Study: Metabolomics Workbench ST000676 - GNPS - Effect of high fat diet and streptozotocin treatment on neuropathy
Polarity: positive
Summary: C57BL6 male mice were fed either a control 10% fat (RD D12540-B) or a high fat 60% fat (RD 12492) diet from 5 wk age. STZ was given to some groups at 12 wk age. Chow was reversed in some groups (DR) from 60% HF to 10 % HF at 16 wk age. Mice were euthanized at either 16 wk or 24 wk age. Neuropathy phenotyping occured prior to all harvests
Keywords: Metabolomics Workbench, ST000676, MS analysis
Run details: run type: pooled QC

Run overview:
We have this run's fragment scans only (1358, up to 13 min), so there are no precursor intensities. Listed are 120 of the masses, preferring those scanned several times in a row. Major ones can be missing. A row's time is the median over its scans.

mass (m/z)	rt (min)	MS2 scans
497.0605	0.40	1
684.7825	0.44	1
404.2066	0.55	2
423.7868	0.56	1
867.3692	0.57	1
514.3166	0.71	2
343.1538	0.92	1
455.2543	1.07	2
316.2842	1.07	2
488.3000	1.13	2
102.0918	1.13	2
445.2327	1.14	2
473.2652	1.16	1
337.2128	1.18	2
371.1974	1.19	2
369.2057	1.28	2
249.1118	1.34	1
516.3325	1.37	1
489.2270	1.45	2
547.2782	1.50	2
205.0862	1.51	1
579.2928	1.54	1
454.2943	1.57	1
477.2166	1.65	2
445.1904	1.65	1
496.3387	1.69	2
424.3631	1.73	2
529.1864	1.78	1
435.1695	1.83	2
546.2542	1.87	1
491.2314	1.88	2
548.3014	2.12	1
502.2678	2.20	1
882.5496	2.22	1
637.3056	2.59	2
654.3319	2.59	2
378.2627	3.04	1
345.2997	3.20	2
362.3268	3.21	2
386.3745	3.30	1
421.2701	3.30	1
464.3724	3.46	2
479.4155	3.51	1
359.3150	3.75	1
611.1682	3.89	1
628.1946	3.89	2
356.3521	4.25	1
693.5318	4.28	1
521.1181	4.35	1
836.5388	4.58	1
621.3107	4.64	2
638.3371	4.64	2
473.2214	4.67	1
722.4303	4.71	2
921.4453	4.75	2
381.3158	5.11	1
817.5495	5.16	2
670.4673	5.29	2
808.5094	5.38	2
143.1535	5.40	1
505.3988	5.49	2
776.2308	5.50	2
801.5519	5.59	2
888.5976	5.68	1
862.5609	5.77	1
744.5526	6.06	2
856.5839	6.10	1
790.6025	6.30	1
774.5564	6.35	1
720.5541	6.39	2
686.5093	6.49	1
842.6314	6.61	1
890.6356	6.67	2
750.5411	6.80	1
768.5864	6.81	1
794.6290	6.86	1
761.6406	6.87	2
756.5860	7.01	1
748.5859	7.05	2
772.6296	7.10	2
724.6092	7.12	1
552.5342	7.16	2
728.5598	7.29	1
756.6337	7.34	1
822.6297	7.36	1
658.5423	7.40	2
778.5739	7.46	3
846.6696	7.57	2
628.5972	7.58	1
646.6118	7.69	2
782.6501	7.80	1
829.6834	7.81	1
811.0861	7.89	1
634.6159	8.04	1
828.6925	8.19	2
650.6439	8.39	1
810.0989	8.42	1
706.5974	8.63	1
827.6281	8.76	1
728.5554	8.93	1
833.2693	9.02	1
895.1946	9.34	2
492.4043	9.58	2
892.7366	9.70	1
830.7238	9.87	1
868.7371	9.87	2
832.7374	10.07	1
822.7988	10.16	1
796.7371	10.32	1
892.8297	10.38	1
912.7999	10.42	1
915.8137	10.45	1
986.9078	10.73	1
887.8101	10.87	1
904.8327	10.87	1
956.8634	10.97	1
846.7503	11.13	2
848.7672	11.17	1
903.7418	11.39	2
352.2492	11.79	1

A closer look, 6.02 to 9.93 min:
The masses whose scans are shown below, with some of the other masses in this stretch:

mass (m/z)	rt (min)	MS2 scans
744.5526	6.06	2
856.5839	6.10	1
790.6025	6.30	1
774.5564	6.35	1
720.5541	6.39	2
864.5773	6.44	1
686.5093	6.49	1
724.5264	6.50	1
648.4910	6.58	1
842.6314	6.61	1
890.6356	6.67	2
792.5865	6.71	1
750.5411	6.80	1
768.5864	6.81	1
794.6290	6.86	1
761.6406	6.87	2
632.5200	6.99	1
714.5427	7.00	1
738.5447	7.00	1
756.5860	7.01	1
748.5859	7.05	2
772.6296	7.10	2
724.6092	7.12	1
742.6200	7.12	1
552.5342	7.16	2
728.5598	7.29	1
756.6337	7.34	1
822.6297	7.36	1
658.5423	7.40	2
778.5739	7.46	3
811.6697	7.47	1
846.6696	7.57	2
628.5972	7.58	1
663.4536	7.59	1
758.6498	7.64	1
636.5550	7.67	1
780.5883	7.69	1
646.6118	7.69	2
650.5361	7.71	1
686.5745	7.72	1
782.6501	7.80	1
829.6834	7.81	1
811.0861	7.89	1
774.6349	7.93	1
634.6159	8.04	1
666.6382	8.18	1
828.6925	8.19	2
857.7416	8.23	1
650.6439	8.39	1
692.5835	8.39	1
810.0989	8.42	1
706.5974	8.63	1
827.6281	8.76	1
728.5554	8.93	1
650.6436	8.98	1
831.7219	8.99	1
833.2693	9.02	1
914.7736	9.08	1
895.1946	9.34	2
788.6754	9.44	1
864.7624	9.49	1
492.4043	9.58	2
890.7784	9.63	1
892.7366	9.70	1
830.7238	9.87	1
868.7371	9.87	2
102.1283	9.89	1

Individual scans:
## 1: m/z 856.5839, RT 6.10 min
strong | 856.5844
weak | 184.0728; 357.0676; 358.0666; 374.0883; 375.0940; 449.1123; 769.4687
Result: Lipid: PC 42:9 (C50H82NO8P, [M+H]+). Sum composition; the individual chains are not resolved.
Fragment ions:
  184.0728: C5H15NO4P+
  357.0676: C22H14O3P+
  856.5844: precursor

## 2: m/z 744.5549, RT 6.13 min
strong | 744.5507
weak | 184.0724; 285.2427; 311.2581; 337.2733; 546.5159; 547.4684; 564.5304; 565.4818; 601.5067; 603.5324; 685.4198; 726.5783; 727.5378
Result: Best ion formula, uncertain: C41H79NO8P+. A better scan would help confirm this. (p = 0.60).
Fragment ions:
  184.0724: C5H15NO4P+
  285.2427: C17H33O3+
  311.2581: C19H35O3+
  337.2733: C21H37O3+
  565.4818: C35H65O5+
  603.5324: C39H71O4+
  744.5507: precursor

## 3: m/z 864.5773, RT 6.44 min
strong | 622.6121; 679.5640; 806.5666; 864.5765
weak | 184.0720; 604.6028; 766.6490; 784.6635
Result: Fragments are those of a phosphatidylserine. Mass fits PS 42:6, C48H82NO10P, as [M+H]+. Sum composition; the individual chains are not resolved.
Fragment ions:
  604.6028: C40H78NO2+
  806.5666: C46H81NO8P+
  864.5765: precursor

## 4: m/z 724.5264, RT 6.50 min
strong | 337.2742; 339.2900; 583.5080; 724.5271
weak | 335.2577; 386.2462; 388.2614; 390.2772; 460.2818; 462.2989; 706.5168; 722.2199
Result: A weak lead: PE O-36:5, C41H74NO7P, [M+H]+. (p = 0.64).
Fragment ions:
  335.2577: C21H35O3+
  337.2742: C21H37O3+
  339.2900: C21H39O3+
  460.2818: C23H43NO6P+
  462.2989: C23H45NO6P+
  583.5080: C39H67O3+
  706.5168: C41H73NO6P+
  724.5271: precursor

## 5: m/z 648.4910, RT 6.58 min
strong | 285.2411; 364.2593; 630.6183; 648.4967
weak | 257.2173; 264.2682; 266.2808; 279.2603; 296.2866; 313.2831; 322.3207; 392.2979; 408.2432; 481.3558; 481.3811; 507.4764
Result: Best ion formula, uncertain: C35H71NO7P+. A better scan would help confirm this. (p = 0.60).
Fragment ions:
  264.2682: C18H34N+
  285.2411: C17H33O3+
  364.2593: C18H39NO4P+
  507.4764: C33H63O3+
  648.4967: precursor

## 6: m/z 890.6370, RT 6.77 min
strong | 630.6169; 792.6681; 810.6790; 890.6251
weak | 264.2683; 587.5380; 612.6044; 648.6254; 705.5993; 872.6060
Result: The ion is C48H92NO11S+.

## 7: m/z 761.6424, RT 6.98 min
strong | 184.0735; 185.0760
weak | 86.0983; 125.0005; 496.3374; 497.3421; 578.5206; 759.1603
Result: A weak lead: SM 38:1;O2, C43H87N2O6P, [M+H]+. What was isolated is the M+2 isotope of that ion. (p = 0.57)

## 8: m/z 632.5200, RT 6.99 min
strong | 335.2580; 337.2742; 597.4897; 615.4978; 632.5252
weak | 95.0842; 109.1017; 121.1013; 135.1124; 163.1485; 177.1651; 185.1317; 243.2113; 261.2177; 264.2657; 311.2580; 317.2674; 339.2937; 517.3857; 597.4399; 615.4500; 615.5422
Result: Likely formula C39H66O5 ([M+NH4]+, ion C39H70NO5+). (p = 0.98).
Fragment ions:
  121.1013: C9H13+
  163.1485: C12H19+
  311.2580: C19H35O3+
  335.2580: C21H35O3+
  337.2742: C21H37O3+
  597.4897: C39H65O4+
  615.4978: C39H67O5+
  632.5252: precursor

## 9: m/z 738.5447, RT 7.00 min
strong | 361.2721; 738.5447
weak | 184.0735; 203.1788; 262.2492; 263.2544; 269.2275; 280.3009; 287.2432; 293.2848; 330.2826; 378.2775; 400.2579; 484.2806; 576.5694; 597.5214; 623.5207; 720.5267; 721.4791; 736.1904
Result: The ion is C42H77NO7P+. (p = 1.00).
Fragment ions:
  184.0735: C5H15NO4P+
  280.3009: C19H38N+
  293.2848: C20H37O+
  361.2721: C23H37O3+
  597.5214: C40H69O3+
  738.5447: precursor

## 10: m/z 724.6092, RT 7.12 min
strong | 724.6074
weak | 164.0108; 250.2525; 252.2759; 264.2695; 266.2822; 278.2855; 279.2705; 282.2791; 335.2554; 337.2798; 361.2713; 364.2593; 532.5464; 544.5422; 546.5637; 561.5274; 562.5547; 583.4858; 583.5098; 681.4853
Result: The ion is C43H82NO7+. (p = 0.93).
Fragment ions:
  250.2525: C17H32N+
  264.2695: C18H34N+
  278.2855: C19H36N+
  282.2791: C18H36NO+
  364.2593: C22H36O4+•
  532.5464: C36H70NO+
  544.5422: C37H70NO+
  546.5637: C37H72NO+
  562.5547: C37H72NO2+
  724.6074: precursor

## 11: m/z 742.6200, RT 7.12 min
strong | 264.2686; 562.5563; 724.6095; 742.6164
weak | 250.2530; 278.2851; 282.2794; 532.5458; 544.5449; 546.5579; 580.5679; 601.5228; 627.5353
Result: Lipid HexCer 37:1;O2 (C43H83NO8, [M+H]+); chains and positions are not fixed. (p = 0.99).
Fragment ions:
  264.2686: C18H34N+
  544.5449: C37H70NO+
  562.5563: C37H72NO2+
  580.5679: C37H74NO3+
  627.5353: C41H71O4+
  724.6095: C43H82NO7+
  742.6164: precursor

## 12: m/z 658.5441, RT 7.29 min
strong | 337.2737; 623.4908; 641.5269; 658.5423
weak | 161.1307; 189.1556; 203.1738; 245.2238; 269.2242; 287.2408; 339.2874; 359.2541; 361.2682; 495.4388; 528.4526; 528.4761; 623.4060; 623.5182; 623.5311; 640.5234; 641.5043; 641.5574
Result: Best ion formula, uncertain: C41H72NO5+. A better scan would help confirm this.

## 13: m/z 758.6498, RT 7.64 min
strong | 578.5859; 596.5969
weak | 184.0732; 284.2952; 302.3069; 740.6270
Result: Likely the lipid HexCer 38:0;O2 (C44H87NO8, [M+H]+). (p = 0.85).
Fragment ions:
  284.2952: C18H38NO+
  578.5859: C38H76NO2+
  596.5969: C38H78NO3+

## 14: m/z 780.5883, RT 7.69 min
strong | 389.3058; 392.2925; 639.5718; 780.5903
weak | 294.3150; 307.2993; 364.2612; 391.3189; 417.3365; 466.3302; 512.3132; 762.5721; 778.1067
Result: A weak lead: PE O-40:5, C45H82NO7P, [M+H]+. (p = 0.52).
Fragment ions:
  307.2993: C21H39O+
  389.3058: C25H41O3+
  391.3189: C25H43O3+
  417.3365: C27H45O3+
  512.3132: C27H47NO6P+
  639.5718: C43H75O3+
  780.5903: precursor

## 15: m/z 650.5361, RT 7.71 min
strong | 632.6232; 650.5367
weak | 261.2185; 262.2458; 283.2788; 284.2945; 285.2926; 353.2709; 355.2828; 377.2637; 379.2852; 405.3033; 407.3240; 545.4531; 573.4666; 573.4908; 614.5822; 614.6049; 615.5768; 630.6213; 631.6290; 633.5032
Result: Best ion formula, uncertain: C39H72NO6+.

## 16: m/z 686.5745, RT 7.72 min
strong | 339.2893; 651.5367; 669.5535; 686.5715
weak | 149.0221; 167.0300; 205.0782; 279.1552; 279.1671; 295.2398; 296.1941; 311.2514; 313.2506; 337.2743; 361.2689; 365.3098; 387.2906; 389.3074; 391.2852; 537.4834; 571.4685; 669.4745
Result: Lipid: DG 18:1_22:5 (C43H72O5, [M+NH4]+). Chain lengths come from the fragments; sn-positions and double-bond positions are open.
Fragment ions:
  337.2743: C21H37O3+
  339.2893: C21H39O3+
  387.2906: C25H39O3+
  389.3074: C25H41O3+
  391.2852: C24H39O4+
  651.5367: C43H71O4+
  686.5715: precursor

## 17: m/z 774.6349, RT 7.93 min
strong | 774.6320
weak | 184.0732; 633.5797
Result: Lipid PC O-36:1 (C44H88NO7P, [M+H]+); chains and positions are not fixed. (p = 0.99).
Fragment ions:
  184.0732: C5H15NO4P+
  633.5797: C41H77O4+
  774.6320: precursor

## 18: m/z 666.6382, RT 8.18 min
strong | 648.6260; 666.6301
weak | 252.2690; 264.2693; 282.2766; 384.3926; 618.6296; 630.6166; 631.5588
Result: Tentative: Cer 42:1;O3 (C42H83NO4, [M+H]+).
Fragment ions:
  252.2690: C17H34N+
  264.2693: C18H34N+
  630.6166: C42H80NO2+
  648.6260: C42H82NO3+

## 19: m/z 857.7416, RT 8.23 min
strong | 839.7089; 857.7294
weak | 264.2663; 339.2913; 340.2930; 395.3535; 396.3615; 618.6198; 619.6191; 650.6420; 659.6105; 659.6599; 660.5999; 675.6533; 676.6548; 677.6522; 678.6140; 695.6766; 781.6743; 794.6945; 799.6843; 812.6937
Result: Best ion formula, uncertain: C54H98NO6+. What was isolated is the M+1 isotope of that ion. (p = 0.58)

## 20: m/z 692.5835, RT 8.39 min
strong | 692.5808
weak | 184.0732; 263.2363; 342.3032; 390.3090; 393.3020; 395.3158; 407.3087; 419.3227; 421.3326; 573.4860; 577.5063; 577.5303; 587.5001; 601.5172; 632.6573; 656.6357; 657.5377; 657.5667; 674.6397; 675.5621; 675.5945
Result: The ion is C42H78NO6+. (p = 0.96). Class: Glycerolipids.
Fragment ions:
  263.2363: C18H31O+
  393.3020: C24H41O4+
  395.3158: C24H43O4+
  421.3326: C26H45O4+
  573.4860: C37H65O4+
  577.5063: C36H67NO4+•
  587.5001: C38H67O4+
  601.5172: C39H69O4+
  657.5667: C42H75NO4+•
  692.5808: precursor

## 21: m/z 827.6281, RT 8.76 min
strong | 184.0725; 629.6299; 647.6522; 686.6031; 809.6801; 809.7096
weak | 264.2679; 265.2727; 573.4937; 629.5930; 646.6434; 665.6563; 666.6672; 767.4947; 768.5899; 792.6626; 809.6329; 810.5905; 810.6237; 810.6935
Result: The ion is C46H88N2O8P+. (p = 0.93).
Fragment ions:
  184.0725: C5H15NO4P+
  264.2679: C18H34N+
  665.6563: C42H85N2O3+
  768.5899: C44H83NO7P+

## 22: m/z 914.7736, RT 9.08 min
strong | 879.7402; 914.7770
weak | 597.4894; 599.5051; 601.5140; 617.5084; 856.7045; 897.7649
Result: Likely formula C57H100O7 ([M+NH4]+, ion C57H104NO7+). (p = 0.96). Class: Glycerolipids.
Fragment ions:
  597.4894: C39H65O4+
  599.5051: C39H67O4+
  856.7045: C53H94NO7+
  879.7402: C57H99O6+
  914.7770: precursor

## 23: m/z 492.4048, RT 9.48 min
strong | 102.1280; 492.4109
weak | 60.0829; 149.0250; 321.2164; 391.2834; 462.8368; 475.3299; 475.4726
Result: Best ion formula, uncertain: C30H54NO4+. A better scan would help confirm this. (p = 0.72).
Fragment ions:
  102.1280: C6H16N+
  492.4109: precursor

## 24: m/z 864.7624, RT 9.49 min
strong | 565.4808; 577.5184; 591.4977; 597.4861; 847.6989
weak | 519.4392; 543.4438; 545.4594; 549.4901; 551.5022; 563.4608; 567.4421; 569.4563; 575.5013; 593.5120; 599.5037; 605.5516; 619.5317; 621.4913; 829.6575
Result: Best ion formula, uncertain: C53H102NO7+.
Fragment ions:
  519.4392: C33H59O4+
  549.4901: C35H65O4+
  551.5022: C35H67O4+
  565.4808: C35H65O5+
  577.5184: C37H69O4+
  591.4977: C37H67O5+
  593.5120: C37H69O5+
  619.5317: C39H71O5+

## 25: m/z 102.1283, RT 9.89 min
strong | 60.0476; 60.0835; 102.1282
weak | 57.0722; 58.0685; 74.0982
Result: Best ion formula, uncertain: C6H16N+.

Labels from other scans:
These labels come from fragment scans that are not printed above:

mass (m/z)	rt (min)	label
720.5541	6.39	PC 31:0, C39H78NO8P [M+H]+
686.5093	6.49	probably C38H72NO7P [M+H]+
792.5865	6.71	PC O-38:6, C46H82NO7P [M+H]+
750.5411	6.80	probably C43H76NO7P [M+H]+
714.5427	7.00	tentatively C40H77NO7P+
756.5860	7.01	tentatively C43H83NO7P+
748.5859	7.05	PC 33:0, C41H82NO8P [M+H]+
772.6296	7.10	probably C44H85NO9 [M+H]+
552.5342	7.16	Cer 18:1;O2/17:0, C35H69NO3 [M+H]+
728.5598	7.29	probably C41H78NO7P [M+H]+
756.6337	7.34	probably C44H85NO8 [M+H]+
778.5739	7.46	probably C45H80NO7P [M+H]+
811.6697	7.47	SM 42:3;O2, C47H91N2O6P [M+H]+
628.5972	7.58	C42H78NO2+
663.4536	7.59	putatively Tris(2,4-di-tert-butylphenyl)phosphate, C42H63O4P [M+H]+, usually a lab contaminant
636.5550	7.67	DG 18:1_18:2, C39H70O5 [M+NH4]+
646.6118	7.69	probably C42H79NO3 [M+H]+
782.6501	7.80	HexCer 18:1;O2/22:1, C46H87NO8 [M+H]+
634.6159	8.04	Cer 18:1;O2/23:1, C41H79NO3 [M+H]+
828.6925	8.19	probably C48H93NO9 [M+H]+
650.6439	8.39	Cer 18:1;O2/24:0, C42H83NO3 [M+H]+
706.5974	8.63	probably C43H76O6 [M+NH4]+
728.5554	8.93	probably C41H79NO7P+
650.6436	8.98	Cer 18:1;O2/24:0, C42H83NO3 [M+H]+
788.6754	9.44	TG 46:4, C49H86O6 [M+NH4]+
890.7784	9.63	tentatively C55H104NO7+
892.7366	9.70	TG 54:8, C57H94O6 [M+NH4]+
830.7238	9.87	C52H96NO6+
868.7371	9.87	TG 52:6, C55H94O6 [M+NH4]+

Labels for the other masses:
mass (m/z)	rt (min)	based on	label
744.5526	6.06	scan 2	tentatively C41H79NO8P+
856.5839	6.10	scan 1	PC 42:9, C50H82NO8P [M+H]+
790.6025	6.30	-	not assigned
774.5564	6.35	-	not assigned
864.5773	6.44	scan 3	PS 42:6, C48H82NO10P [M+H]+
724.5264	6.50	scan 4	tentatively PE O-36:5, C41H74NO7P [M+H]+
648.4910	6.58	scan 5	tentatively C35H71NO7P+
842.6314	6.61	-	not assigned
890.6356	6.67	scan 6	probably C48H92NO11S+
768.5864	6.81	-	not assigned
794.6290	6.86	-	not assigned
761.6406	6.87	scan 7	perhaps an isotope peak of C43H88N2O6P+
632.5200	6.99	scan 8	probably C39H66O5 [M+NH4]+
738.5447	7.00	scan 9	C42H77NO7P+
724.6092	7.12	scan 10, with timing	probably [M+H-H2O]+ of the molecule that gives 742.6200 (HexCer 37:1;O2)
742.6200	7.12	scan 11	HexCer 37:1;O2, C43H83NO8 [M+H]+
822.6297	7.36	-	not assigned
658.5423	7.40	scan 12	tentatively C41H72NO5+
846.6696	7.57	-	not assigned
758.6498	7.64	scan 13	likely HexCer 38:0;O2, C44H87NO8 [M+H]+
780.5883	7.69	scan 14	tentatively PE O-40:5, C45H82NO7P [M+H]+
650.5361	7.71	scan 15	tentatively C39H72NO6+
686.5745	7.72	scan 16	DG 18:1_22:5, C43H72O5 [M+NH4]+
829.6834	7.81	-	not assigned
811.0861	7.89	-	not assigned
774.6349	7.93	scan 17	PC O-36:1, C44H88NO7P [M+H]+
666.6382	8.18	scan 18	tentatively Cer 42:1;O3 or an isomer, C42H83NO4 [M+H]+
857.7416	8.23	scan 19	perhaps an isotope peak of C54H98NO6+
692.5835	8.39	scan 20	C42H78NO6+
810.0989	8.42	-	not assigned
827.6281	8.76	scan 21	C46H88N2O8P+
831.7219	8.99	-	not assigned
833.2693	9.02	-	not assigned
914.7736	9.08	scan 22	probably C57H100O7 [M+NH4]+
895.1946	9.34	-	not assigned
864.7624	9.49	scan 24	tentatively C53H102NO7+
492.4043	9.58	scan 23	tentatively C30H54NO4+
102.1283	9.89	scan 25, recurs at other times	tentatively C6H16N+ (perhaps background, or a peak's tail)

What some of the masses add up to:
- At 7.12 min, 2 masses probably come from one molecule, HexCer 37:1;O2 (C43H83NO8): 742.6200 [M+H]+ and 724.6092 [M+H-H2O]+.